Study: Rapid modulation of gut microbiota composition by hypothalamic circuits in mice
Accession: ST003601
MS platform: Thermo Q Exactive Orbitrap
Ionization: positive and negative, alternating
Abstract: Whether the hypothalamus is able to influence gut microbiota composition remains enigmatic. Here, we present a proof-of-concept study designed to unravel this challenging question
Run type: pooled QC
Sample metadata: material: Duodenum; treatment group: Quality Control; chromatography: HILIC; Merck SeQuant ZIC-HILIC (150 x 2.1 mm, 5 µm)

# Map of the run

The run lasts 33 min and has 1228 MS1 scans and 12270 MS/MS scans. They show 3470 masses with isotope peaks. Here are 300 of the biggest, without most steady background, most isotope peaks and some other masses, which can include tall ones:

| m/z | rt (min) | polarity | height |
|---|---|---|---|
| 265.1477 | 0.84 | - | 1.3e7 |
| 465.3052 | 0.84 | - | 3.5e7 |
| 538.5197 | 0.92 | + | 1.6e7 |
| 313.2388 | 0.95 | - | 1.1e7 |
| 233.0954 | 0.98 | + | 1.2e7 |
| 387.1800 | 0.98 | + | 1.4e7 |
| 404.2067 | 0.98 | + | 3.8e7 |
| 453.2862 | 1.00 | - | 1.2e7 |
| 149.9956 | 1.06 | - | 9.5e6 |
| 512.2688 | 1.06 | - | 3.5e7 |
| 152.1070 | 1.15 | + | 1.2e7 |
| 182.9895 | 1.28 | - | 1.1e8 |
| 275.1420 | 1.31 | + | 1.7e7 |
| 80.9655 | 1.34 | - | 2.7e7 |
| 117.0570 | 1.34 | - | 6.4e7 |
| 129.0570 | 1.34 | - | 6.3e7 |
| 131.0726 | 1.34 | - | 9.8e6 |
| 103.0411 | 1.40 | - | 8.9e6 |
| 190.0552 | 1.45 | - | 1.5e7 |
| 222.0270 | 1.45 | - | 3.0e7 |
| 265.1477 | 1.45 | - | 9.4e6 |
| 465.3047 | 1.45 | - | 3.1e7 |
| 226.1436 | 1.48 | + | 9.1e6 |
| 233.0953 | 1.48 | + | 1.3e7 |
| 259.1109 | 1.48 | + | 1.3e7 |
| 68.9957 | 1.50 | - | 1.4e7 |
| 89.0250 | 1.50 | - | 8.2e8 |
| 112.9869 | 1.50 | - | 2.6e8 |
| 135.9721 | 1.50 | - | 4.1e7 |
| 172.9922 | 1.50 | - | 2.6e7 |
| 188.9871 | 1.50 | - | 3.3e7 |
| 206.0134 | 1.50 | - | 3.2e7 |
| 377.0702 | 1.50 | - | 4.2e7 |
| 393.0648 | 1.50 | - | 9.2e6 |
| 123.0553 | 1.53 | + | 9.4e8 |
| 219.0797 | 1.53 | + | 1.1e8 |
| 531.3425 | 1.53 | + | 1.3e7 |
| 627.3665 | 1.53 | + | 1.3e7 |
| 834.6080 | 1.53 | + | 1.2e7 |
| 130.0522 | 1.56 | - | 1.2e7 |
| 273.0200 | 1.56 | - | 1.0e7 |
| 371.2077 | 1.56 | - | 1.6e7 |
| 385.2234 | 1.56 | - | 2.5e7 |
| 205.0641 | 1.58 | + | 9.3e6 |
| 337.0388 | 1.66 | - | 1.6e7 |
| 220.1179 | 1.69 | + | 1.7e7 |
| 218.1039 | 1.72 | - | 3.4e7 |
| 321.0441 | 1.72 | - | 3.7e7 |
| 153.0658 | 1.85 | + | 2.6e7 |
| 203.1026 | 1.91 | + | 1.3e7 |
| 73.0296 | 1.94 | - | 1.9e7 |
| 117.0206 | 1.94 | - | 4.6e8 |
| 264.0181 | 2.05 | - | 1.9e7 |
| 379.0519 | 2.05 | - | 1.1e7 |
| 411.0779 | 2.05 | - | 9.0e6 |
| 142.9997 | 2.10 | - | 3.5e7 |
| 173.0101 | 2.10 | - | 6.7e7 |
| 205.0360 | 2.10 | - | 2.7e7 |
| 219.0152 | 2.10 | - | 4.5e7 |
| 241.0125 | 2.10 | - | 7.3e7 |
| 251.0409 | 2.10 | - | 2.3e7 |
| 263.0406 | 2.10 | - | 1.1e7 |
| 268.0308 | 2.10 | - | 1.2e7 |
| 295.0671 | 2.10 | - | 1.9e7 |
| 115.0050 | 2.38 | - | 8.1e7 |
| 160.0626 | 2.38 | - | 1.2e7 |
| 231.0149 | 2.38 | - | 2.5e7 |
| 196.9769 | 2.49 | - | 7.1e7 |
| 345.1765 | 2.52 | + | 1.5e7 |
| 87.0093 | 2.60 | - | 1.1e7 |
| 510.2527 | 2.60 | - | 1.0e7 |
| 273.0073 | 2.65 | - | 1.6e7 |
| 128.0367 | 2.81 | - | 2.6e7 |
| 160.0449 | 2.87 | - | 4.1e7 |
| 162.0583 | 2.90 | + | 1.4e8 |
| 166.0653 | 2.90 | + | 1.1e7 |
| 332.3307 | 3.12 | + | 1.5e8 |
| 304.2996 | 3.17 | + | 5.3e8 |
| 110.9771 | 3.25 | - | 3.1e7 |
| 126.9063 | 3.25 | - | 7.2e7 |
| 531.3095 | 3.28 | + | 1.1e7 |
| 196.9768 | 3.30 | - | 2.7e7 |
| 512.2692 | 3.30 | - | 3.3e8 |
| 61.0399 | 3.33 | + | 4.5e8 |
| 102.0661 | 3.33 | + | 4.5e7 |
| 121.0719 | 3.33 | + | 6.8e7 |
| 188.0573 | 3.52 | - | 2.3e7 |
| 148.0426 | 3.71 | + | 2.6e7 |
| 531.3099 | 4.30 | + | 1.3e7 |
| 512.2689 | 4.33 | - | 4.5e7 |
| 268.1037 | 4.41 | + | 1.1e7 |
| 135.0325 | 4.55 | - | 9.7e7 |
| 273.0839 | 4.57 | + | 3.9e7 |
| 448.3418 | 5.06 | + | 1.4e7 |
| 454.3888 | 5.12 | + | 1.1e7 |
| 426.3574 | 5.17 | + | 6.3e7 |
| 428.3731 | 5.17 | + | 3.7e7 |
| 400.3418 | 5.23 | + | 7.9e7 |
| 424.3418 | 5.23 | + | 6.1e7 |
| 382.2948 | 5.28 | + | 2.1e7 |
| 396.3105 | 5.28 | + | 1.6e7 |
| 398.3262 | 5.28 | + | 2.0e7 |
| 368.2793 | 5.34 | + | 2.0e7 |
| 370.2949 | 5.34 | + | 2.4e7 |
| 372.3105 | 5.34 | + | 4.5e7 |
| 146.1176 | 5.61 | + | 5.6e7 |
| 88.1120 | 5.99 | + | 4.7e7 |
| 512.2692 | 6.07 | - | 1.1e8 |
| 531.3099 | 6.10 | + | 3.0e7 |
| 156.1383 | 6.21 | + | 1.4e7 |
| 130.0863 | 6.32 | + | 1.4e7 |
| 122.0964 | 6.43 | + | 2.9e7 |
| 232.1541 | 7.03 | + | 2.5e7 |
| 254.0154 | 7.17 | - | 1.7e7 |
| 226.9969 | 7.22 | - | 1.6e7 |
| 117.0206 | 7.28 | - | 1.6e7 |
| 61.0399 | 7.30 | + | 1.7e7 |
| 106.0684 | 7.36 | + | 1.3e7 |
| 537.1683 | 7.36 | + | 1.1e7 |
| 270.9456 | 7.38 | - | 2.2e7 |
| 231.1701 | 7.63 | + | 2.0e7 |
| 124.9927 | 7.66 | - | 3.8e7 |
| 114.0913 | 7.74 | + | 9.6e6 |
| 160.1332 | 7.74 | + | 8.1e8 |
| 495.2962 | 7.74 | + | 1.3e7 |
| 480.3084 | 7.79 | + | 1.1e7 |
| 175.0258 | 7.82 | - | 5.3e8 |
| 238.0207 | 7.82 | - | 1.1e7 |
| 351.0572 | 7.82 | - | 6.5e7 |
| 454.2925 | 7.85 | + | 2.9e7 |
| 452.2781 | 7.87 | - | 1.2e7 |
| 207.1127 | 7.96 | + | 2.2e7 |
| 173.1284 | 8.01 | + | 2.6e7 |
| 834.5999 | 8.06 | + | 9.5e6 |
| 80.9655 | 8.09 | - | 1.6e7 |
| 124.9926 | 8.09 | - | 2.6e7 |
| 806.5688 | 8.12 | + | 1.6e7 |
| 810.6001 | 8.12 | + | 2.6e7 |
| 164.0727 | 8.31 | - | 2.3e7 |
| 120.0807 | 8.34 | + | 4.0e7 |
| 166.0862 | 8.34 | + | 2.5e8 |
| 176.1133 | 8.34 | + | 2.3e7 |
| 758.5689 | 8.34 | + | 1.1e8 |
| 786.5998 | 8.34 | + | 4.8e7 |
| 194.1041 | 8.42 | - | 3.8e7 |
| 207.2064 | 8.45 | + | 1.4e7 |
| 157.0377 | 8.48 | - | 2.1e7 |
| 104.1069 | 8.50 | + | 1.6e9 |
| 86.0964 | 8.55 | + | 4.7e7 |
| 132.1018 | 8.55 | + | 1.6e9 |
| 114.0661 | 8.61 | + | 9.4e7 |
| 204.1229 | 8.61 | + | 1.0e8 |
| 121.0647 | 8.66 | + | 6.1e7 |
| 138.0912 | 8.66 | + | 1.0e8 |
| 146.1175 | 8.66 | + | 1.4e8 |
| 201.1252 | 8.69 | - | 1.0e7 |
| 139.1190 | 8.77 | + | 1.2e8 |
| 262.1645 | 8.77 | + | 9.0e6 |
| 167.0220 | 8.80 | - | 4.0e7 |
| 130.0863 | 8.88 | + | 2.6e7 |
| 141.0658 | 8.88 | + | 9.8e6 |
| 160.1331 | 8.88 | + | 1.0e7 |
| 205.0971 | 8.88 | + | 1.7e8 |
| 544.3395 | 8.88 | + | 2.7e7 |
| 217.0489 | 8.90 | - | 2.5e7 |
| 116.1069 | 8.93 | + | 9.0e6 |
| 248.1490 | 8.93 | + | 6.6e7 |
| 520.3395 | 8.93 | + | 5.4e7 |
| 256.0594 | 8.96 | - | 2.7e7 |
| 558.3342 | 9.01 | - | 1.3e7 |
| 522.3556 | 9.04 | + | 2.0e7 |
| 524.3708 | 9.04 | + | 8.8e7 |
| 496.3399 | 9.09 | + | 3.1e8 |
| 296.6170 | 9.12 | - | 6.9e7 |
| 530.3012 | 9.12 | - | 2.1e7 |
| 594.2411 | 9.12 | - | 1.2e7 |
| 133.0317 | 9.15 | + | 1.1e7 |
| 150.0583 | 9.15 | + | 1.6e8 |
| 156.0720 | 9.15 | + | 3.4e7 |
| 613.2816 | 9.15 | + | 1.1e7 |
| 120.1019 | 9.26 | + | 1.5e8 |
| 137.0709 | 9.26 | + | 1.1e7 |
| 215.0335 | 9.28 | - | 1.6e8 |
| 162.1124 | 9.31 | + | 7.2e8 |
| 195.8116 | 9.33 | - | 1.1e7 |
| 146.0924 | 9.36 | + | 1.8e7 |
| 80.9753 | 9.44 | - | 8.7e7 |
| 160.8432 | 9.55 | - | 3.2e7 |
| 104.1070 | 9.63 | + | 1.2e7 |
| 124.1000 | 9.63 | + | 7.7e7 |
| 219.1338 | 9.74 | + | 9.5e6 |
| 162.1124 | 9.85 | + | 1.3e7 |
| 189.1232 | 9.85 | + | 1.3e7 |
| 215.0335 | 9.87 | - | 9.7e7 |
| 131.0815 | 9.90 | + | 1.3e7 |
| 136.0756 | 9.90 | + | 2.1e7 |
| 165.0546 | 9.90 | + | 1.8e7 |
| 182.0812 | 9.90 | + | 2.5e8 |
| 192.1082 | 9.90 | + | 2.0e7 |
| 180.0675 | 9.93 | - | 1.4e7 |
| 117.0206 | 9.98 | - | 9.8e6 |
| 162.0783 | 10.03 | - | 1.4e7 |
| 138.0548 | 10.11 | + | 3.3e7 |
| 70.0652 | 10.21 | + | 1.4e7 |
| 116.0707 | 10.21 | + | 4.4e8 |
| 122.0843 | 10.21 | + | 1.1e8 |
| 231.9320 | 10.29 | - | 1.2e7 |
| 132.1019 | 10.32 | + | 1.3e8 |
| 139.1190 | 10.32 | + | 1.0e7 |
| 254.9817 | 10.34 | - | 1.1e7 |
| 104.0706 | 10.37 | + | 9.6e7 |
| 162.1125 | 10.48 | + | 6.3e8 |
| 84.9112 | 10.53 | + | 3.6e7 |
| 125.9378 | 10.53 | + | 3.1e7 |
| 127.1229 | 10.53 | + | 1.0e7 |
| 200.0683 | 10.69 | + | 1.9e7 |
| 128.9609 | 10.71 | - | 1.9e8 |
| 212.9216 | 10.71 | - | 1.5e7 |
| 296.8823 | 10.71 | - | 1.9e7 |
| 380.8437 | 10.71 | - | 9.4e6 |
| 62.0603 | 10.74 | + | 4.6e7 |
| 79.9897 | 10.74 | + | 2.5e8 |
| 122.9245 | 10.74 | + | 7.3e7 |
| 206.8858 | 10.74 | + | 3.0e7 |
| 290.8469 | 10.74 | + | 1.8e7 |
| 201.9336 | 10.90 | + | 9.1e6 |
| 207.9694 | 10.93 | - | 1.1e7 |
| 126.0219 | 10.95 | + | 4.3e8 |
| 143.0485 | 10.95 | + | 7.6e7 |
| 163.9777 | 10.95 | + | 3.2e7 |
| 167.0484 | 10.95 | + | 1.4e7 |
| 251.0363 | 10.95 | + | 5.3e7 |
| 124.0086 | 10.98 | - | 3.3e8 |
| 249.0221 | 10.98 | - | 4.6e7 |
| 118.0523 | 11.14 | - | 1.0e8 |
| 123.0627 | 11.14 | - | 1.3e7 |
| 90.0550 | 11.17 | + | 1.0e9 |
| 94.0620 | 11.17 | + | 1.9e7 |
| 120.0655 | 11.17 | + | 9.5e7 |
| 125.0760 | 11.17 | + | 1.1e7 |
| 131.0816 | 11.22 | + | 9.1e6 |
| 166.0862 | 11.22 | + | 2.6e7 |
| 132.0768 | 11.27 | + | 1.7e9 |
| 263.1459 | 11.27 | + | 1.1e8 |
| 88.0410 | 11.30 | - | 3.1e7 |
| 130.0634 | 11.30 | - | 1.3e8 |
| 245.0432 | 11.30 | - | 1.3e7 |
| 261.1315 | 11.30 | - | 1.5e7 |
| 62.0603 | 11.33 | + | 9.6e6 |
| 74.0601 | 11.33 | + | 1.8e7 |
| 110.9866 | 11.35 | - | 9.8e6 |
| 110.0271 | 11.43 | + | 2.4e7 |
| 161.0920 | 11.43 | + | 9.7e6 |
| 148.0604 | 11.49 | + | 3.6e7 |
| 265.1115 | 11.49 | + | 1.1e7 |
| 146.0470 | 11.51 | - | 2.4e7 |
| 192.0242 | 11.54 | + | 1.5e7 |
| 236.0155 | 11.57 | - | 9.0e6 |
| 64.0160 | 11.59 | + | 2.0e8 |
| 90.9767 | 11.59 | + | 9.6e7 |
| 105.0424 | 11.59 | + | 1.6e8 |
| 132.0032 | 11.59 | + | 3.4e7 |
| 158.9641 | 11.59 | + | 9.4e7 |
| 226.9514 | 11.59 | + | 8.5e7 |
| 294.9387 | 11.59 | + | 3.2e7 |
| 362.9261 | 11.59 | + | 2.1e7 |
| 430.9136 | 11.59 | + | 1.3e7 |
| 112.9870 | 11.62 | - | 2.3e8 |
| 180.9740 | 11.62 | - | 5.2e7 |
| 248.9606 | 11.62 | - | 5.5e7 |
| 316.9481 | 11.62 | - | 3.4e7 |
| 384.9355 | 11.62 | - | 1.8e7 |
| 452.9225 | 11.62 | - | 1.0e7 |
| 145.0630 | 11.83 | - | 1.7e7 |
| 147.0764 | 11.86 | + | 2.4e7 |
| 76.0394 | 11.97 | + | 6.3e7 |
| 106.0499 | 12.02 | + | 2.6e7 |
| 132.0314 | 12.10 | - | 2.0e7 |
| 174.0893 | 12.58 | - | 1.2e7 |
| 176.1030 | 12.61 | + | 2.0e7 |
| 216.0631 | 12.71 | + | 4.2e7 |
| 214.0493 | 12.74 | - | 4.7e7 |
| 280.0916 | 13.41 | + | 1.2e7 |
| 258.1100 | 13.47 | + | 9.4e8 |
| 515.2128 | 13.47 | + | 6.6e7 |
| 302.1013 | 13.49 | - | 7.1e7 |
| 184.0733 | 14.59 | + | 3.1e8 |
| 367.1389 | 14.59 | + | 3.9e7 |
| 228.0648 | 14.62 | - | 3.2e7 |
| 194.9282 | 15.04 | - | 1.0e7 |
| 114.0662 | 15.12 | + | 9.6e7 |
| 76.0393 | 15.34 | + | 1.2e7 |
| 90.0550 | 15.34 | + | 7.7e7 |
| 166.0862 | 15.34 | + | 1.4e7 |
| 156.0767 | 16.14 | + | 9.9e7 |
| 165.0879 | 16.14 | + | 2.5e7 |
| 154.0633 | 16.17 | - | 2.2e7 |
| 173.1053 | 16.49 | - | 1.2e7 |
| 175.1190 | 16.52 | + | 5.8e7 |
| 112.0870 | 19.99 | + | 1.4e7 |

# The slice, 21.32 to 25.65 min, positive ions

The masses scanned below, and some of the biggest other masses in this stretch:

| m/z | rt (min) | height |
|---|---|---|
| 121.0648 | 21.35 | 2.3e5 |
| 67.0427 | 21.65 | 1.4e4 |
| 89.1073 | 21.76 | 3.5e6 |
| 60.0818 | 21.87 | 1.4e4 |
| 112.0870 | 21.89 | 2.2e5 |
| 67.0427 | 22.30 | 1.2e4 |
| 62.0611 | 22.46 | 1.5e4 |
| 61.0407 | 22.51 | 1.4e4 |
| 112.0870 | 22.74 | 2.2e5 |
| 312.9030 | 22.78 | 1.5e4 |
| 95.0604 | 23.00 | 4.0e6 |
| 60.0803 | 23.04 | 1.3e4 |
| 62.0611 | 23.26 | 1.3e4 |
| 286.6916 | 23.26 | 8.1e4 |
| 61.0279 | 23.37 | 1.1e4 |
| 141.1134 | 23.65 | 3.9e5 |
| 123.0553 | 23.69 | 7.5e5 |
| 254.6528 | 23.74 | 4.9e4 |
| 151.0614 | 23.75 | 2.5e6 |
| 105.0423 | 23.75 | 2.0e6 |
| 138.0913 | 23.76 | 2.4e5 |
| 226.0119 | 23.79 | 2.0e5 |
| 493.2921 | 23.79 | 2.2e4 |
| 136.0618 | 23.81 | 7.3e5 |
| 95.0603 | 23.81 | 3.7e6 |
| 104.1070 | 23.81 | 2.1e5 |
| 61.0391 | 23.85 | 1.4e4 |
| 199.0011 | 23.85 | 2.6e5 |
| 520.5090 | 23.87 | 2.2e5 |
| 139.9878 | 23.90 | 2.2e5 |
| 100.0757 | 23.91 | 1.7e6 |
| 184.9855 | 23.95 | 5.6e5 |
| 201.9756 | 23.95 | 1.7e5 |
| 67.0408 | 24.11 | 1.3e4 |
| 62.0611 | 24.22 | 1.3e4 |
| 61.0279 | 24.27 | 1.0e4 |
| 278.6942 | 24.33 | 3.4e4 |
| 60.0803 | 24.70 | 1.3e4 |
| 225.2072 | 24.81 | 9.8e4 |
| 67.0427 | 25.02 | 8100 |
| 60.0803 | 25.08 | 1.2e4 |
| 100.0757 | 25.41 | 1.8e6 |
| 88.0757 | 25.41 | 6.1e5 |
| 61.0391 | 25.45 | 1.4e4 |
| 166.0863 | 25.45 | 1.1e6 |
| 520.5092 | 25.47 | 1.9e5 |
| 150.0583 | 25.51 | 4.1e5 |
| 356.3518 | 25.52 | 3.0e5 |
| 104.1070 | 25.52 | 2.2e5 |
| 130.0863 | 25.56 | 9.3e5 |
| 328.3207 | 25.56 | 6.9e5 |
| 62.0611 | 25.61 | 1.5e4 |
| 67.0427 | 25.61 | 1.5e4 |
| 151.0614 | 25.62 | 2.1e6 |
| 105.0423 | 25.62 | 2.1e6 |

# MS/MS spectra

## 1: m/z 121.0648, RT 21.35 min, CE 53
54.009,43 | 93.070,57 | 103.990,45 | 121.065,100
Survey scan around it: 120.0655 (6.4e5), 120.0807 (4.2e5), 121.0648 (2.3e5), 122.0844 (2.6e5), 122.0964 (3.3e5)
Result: Ion formula C8H9O+; adduct and structure open.

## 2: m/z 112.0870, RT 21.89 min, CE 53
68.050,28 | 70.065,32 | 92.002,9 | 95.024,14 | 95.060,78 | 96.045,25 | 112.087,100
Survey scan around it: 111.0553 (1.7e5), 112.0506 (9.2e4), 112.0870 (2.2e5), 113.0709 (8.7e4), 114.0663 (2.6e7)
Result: C5H10N3+; most likely C5H9N3 as [M+H]+. No structure assigned.
Peaks: 112.087 = precursor; 95.060 = C5H7N2+; 70.065 = C4H8N+; 68.050 = C4H6N+
Candidates for C5H9N3 [M+H]+, with the chance of each: 0.14 2,5-dihydropyrrole-1-carboximidamide, N=C(N)N1CC=CC1; 0.06 5-imino-3,4-dihydro-2H-pyridin-6-amine, N=C1CCCN=C1N; 0.80 something else

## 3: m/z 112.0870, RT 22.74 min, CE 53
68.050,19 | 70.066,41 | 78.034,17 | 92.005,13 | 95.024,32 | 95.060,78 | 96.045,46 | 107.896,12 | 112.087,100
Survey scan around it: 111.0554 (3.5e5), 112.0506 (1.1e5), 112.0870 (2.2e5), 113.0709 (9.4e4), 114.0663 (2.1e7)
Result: C5H10N3+; most likely C5H9N3 as [M+H]+. No structure assigned.
Peaks: 112.087 = precursor; 95.060 = C5H7N2+; 70.066 = C4H8N+; 68.050 = C4H6N+
Candidates for C5H9N3 [M+H]+, with the chance of each: 0.15 2,5-dihydropyrrole-1-carboximidamide, N=C(N)N1CC=CC1; 0.06 5-imino-3,4-dihydro-2H-pyridin-6-amine, N=C1CCCN=C1N; 0.79 something else

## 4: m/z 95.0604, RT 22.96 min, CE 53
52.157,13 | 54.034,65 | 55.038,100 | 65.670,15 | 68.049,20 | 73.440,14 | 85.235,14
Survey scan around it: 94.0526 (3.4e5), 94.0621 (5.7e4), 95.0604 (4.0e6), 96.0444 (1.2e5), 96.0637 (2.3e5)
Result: Ion formula C5H7N2+; adduct and structure open. Possibly formed in the source. Some main peaks are unassigned, so the spectrum may be mixed.

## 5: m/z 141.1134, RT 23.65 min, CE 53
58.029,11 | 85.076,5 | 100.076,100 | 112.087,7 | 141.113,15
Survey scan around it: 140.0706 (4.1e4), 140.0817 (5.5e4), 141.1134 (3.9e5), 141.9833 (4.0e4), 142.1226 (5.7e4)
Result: Ion formula C6H13N4+; adduct and structure open.

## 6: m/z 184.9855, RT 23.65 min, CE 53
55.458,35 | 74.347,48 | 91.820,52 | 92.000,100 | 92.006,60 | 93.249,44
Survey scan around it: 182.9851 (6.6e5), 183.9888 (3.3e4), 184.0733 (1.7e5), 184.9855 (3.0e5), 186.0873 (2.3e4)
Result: Likely inorganic or metal-containing ion. A better scan would help confirm this.

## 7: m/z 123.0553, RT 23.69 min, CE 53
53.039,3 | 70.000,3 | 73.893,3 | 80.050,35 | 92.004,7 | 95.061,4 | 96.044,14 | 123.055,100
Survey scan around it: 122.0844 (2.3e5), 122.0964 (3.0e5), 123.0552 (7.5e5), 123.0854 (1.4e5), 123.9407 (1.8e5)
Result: Likely Nicotinamide, NC(=O)c1cccnc1 (C6H6N2O, [M+H]+). Class: Pyridines and derivatives.
Peaks: 123.055 = precursor; 96.044 = C5H6NO+; 95.061 = C5H7N2+; 80.050 = C5H6N+; 53.039 = C4H5+
Candidates for C6H6N2O [M+H]+, with the chance of each: 0.89 Nicotinamide, NC(=O)c1cccnc1; 0.04 Isonicotinamide, NC(=O)c1ccncc1; 0.07 something else

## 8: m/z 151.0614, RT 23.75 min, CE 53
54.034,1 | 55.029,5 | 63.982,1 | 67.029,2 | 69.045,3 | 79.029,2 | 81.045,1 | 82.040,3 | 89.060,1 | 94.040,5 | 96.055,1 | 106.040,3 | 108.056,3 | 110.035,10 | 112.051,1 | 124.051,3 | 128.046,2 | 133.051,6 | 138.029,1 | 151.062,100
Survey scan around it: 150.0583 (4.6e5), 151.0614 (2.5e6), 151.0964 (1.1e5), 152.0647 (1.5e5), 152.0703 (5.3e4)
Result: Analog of Hypoxanthine (O=c1[nH]cnc2[nH]cnc12); mass difference +14.0157, +CH2. So [M+H]+ of C6H6N4O. Treat the relationship as a lead only.
Peaks: 151.062 = precursor; 133.051 = C6H5N4+; 124.051 = C5H6N3O+; 110.035 = C4H4N3O+; 108.056 = C5H6N3+; 106.040 = C5H4N3+; 96.055 = C4H6N3+; 94.040 = C4H4N3+; 82.040 = C3H4N3+; 81.045 = C4H5N2+; 79.029 = C4H3N2+; 69.045 = C3H5N2+; 67.029 = C3H3N2+; 55.029 = C2H3N2+; 54.034 = C3H4N+

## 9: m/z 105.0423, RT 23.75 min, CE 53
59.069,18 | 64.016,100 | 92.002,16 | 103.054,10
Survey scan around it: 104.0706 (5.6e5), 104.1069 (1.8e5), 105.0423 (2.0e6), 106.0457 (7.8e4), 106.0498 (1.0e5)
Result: Ion formula C4H6N2Na+; adduct and structure open. Another ion of the same compound would help confirm this.
Peaks: 64.016 = C2H3NNa+

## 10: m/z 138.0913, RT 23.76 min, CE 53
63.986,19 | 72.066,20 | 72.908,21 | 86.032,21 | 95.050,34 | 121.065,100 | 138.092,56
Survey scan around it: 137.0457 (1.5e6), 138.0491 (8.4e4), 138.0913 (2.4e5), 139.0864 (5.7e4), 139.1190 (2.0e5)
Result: Ion formula C8H12NO+; adduct and structure open.
Peaks: 138.092 = precursor; 121.065 = C8H9O+; 95.050 = C6H7O+

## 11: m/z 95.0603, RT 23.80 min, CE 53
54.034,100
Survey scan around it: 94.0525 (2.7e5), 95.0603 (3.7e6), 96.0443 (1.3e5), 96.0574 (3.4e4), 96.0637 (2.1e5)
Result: Ion formula C5H7N2+; adduct and structure open.
Peaks: 54.034 = C3H4N+

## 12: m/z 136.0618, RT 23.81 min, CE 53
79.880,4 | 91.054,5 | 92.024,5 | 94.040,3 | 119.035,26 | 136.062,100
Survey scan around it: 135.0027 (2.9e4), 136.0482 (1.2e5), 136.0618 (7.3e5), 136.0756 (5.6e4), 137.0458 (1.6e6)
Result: Ion formula C5H6N5+; adduct and structure open.
Peaks: 136.062 = precursor; 119.035 = C5H3N4+; 94.040 = C4H4N3+; 92.024 = C4H2N3+

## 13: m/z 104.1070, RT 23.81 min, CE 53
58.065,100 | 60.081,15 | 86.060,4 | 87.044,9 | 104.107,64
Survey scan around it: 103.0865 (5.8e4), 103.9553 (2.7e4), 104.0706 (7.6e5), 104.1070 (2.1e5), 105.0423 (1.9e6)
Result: Ion formula C5H14NO+; adduct and structure open.
Peaks: 104.107 = precursor; 60.081 = C3H10N+; 58.065 = C3H8N+

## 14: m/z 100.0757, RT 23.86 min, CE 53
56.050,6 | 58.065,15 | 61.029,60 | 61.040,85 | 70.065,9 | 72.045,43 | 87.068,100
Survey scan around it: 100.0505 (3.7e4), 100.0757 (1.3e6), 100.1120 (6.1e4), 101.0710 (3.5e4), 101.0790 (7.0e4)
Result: Ion formula C5H10NO+; adduct and structure open.
Peaks: 72.045 = C3H6NO+; 70.065 = C4H8N+; 58.065 = C3H8N+; 56.050 = C3H6N+

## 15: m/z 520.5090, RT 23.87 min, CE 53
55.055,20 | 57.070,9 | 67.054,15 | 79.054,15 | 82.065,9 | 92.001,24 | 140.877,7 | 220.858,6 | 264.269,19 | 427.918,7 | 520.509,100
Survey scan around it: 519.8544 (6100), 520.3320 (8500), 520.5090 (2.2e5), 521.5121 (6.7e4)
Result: Fragments are those of a ceramide. Mass fits Cer 18:1;O2/16:0, C34H67NO3, as [M+H-H2O]+. Double-bond positions are not determined.
Peaks: 520.509 = precursor; 264.269 = C18H34N+; 82.065 = C5H8N+; 79.054 = C6H7+; 67.054 = C5H7+; 57.070 = C4H9+; 55.055 = C4H7+

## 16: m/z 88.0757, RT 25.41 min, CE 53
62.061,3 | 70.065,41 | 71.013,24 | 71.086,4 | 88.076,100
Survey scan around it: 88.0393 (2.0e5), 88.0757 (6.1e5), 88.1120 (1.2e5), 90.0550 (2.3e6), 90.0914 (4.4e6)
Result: C4H10NO+; most likely C4H9NO as [M+H]+. No structure assigned.
Peaks: 88.076 = precursor; 70.065 = C4H8N+; 62.061 = C2H8NO+
Candidates for C4H9NO [M+H]+, with the chance of each: 0.32 2-(1-Aziridinyl)ethanol, OCCN1CC1; 0.06 pyrrolidin-3-ol, OC1CCNC1; 0.05 3-aminobutan-2-one, CC(=O)C(C)N; 0.57 something else

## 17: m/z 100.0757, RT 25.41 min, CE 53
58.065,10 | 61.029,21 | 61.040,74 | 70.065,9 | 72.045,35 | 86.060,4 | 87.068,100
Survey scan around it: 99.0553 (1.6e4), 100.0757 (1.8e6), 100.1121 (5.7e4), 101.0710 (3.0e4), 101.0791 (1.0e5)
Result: Ion formula C5H10NO+; adduct and structure open.
Peaks: 86.060 = C4H8NO+; 72.045 = C3H6NO+; 70.065 = C4H8N+; 58.065 = C3H8N+

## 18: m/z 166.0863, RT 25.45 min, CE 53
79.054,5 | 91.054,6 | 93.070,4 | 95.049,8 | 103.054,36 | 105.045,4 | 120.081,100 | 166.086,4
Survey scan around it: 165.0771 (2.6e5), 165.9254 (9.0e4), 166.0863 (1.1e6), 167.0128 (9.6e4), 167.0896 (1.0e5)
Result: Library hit: Phenylalanine; C9H11NO2; [M+H]+; NC(Cc1ccccc1)C(=O)O. No standard was run, so an isomer is possible.
Peaks: 166.086 = precursor; 120.081 = C8H10N+ phenylalanine immonium; 103.054 = C8H7+; 95.049 = C6H7O+; 93.070 = C7H9+; 91.054 = C7H7+ benzyl/tropylium; 79.054 = C6H7+

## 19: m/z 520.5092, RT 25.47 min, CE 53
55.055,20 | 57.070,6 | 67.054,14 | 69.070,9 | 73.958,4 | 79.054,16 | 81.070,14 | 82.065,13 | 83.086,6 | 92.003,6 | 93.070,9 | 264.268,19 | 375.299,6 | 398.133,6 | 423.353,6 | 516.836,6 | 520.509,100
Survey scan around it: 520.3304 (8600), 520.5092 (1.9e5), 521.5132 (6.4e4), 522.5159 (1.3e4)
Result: The fragments point to ceramide: Cer 18:1;O2/16:0, C34H67NO3, [M+H-H2O]+. Double-bond positions are not determined.
Peaks: 520.509 = precursor; 264.268 = C18H34N+; 93.070 = C7H9+; 83.086 = C6H11+; 82.065 = C5H8N+; 81.070 = C6H9+; 79.054 = C6H7+; 69.070 = C5H9+; 67.054 = C5H7+; 57.070 = C4H9+; 55.055 = C4H7+

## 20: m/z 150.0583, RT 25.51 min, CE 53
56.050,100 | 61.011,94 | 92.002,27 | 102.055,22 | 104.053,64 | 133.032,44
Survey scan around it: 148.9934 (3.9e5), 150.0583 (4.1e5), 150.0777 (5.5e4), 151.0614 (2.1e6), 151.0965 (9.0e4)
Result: C5H11NO2S, seen as [M+H]+. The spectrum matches Methionine, CSCCC(N)C(=O)O (MSI level 2).
Peaks: 133.032 = C5H9O2S+; 104.053 = C4H10NS+; 102.055 = C4H8NO2+; 61.011 = C2H5S+; 56.050 = C3H6N+

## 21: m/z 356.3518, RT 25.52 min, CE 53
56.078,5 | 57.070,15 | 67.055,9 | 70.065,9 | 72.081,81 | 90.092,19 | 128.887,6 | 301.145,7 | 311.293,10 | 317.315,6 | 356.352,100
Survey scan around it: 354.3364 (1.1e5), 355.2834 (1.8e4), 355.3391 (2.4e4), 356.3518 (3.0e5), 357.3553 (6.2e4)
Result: C22H46NO2+; most likely C22H45NO2 as [M+H]+. No structure assigned. Class: Fatty Acyls.
Peaks: 356.352 = precursor; 90.092 = C4H12NO+; 72.081 = C4H10N+; 70.065 = C4H8N+; 67.055 = C5H7+; 57.070 = C4H9+
Candidates for C22H45NO2 [M+H]+, with the chance of each: 0.28 2-(dimethylamino)ethyl octadecanoate, CCCCCCCCCCCCCCCCCC(=O)OCCN(C)C; 0.04 1-(dimethylamino)ethyl octadecanoate, CCCCCCCCCCCCCCCCCC(=O)OC(C)N(C)C; 0.68 something else

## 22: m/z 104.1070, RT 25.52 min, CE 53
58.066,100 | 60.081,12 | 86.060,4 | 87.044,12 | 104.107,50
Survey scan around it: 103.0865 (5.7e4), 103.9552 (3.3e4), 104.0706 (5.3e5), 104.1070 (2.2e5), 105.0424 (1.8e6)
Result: Ion formula C5H14NO+; adduct and structure open.
Peaks: 104.107 = precursor; 60.081 = C3H10N+; 58.066 = C3H8N+

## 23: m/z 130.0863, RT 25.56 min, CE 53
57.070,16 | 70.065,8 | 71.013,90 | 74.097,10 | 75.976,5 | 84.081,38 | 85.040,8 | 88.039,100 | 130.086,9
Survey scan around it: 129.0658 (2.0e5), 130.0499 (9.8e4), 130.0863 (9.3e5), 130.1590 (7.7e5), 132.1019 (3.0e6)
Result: C6H12NO2+; most likely C6H11NO2 as [M+H]+. No structure assigned.
Peaks: 130.086 = precursor; 88.039 = C3H6NO2+; 84.081 = C5H10N+; 74.097 = C4H12N+; 71.013 = C3H3O2+; 70.065 = C4H8N+; 57.070 = C4H9+
Candidates for C6H11NO2 [M+H]+, with the chance of each: 0.09 CC(C)NC(=O)C=CO (in silico); 0.03 3-propoxyprop-2-enamide, CCCOC=CC(N)=O; 0.03 3-hydroxy-N-propylprop-2-enamide, CCCNC(=O)C=CO; 0.85 something else

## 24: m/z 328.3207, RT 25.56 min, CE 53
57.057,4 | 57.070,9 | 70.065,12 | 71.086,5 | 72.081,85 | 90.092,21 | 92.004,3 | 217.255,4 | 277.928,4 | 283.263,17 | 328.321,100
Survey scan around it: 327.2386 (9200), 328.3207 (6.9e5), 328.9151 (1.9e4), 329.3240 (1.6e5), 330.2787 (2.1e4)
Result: C20H42NO2+; most likely C20H41NO2 as [M+H]+. No structure assigned.
Peaks: 328.321 = precursor; 283.263 = C18H35O2+; 90.092 = C4H12NO+; 72.081 = C4H10N+; 71.086 = C5H11+; 70.065 = C4H8N+; 57.070 = C4H9+
Candidates for C20H41NO2 [M+H]+, with the chance of each: 0.16 2-(dimethylamino)ethyl hexadecanoate, CCCCCCCCCCCCCCCC(=O)OCCN(C)C; 0.09 1-(dimethylamino)ethyl hexadecanoate, CCCCCCCCCCCCCCCC(=O)OC(C)N(C)C; 0.75 something else

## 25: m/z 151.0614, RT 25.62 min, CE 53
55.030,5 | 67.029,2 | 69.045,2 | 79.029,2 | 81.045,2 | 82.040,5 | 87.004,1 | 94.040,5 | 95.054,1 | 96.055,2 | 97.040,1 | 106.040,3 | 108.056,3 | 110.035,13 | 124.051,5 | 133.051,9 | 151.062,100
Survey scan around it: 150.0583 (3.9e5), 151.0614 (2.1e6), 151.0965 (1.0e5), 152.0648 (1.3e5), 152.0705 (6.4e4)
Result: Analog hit: Hypoxanthine | O=c1[nH]cnc2[nH]cnc12 | [M+H]+ | delta +14.0157 | +CH2. Ion C6H7N4O+, neutral C6H6N4O. The formula is firmer than the structure.
Peaks: 151.062 = precursor; 133.051 = C6H5N4+; 124.051 = C5H6N3O+; 110.035 = C4H4N3O+; 108.056 = C5H6N3+; 106.040 = C5H4N3+; 97.040 = C4H5N2O+; 96.055 = C4H6N3+; 94.040 = C4H4N3+; 82.040 = C3H4N3+; 81.045 = C4H5N2+; 79.029 = C4H3N2+; 69.045 = C3H5N2+; 67.029 = C3H3N2+; 55.030 = C2H3N2+

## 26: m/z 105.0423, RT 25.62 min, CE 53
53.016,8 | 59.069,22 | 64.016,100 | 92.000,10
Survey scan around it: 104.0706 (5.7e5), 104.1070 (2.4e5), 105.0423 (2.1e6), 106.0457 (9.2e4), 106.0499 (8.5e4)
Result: Ion formula C4H6N2Na+; adduct and structure open. Another ion of the same compound would help confirm this.
Peaks: 64.016 = C2H3NNa+

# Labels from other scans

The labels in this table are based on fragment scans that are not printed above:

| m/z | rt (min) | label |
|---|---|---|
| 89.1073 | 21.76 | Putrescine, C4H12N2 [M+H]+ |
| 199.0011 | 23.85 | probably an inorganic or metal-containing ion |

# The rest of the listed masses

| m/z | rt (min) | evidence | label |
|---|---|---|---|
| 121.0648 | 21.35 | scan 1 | probably C8H9O+ |
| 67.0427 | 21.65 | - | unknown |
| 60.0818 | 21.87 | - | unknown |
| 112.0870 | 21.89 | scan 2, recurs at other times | probably C5H9N3 [M+H]+ (perhaps background, or a peak's tail) |
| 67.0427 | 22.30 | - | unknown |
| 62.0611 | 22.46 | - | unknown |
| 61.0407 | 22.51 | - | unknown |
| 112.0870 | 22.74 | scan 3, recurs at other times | probably C5H9N3 [M+H]+ (perhaps background, or a peak's tail) |
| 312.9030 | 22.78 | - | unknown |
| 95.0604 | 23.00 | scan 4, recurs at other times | probably C5H7N2+ (the spectrum may be mixed) (perhaps background, or a peak's tail) |
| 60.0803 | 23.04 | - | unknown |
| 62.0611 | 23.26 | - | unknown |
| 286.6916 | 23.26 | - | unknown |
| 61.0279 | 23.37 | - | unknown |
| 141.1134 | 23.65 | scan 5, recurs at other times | probably C6H13N4+ (perhaps background, or a peak's tail) |
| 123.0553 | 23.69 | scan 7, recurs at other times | likely Nicotinamide, C6H6N2O [M+H]+ (perhaps background, or a peak's tail) |
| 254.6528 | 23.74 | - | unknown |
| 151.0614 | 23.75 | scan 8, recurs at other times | probably C6H6N4O [M+H]+ (perhaps background, or a peak's tail) |
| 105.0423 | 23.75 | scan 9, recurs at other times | probably C4H6N2Na+ (perhaps background, or a peak's tail) |
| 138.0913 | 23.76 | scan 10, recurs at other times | C8H12NO+ (perhaps background, or a peak's tail) |
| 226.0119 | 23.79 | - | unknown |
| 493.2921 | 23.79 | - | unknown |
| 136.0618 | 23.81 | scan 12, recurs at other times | C5H6N5+ (perhaps background, or a peak's tail) |
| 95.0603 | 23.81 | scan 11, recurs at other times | C5H7N2+ (perhaps background, or a peak's tail) |
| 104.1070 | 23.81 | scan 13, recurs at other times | C5H14NO+ (perhaps background, or a peak's tail) |
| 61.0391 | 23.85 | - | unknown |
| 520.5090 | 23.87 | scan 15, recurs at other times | Cer 18:1;O2/16:0, C34H67NO3 [M+H-H2O]+ (perhaps background, or a peak's tail) |
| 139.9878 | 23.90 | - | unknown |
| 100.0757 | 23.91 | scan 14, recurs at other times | C5H10NO+ (perhaps background, or a peak's tail) |
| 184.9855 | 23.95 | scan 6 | probably an inorganic or metal-containing ion |
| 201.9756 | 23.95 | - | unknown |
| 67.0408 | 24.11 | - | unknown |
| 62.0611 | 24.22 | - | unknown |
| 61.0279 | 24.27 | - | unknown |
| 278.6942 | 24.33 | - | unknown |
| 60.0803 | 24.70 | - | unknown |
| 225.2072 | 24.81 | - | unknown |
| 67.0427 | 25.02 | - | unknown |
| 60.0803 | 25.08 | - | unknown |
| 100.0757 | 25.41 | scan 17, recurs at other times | C5H10NO+ (perhaps background, or a peak's tail) |
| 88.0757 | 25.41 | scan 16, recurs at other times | probably C4H9NO [M+H]+ (perhaps background, or a peak's tail) |
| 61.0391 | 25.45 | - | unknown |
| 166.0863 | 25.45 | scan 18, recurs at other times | putatively Phenylalanine, C9H11NO2 [M+H]+ (perhaps background, or a peak's tail) |
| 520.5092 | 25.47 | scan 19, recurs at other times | Cer 18:1;O2/16:0, C34H67NO3 [M+H-H2O]+ (perhaps background, or a peak's tail) |
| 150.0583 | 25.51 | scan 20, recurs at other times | putatively Methionine, C5H11NO2S [M+H]+ (perhaps background, or a peak's tail) |
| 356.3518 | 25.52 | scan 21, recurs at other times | probably C22H45NO2 [M+H]+ (perhaps background, or a peak's tail) |
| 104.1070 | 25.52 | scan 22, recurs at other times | C5H14NO+ (perhaps background, or a peak's tail) |
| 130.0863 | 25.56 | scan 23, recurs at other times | probably C6H11NO2 [M+H]+ (perhaps background, or a peak's tail) |
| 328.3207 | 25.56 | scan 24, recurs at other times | probably C20H41NO2 [M+H]+ (perhaps background, or a peak's tail) |
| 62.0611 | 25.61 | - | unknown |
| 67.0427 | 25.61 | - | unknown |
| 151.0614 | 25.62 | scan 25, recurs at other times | probably C6H6N4O [M+H]+ (perhaps background, or a peak's tail) |
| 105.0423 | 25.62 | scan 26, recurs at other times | probably C4H6N2Na+ (perhaps background, or a peak's tail) |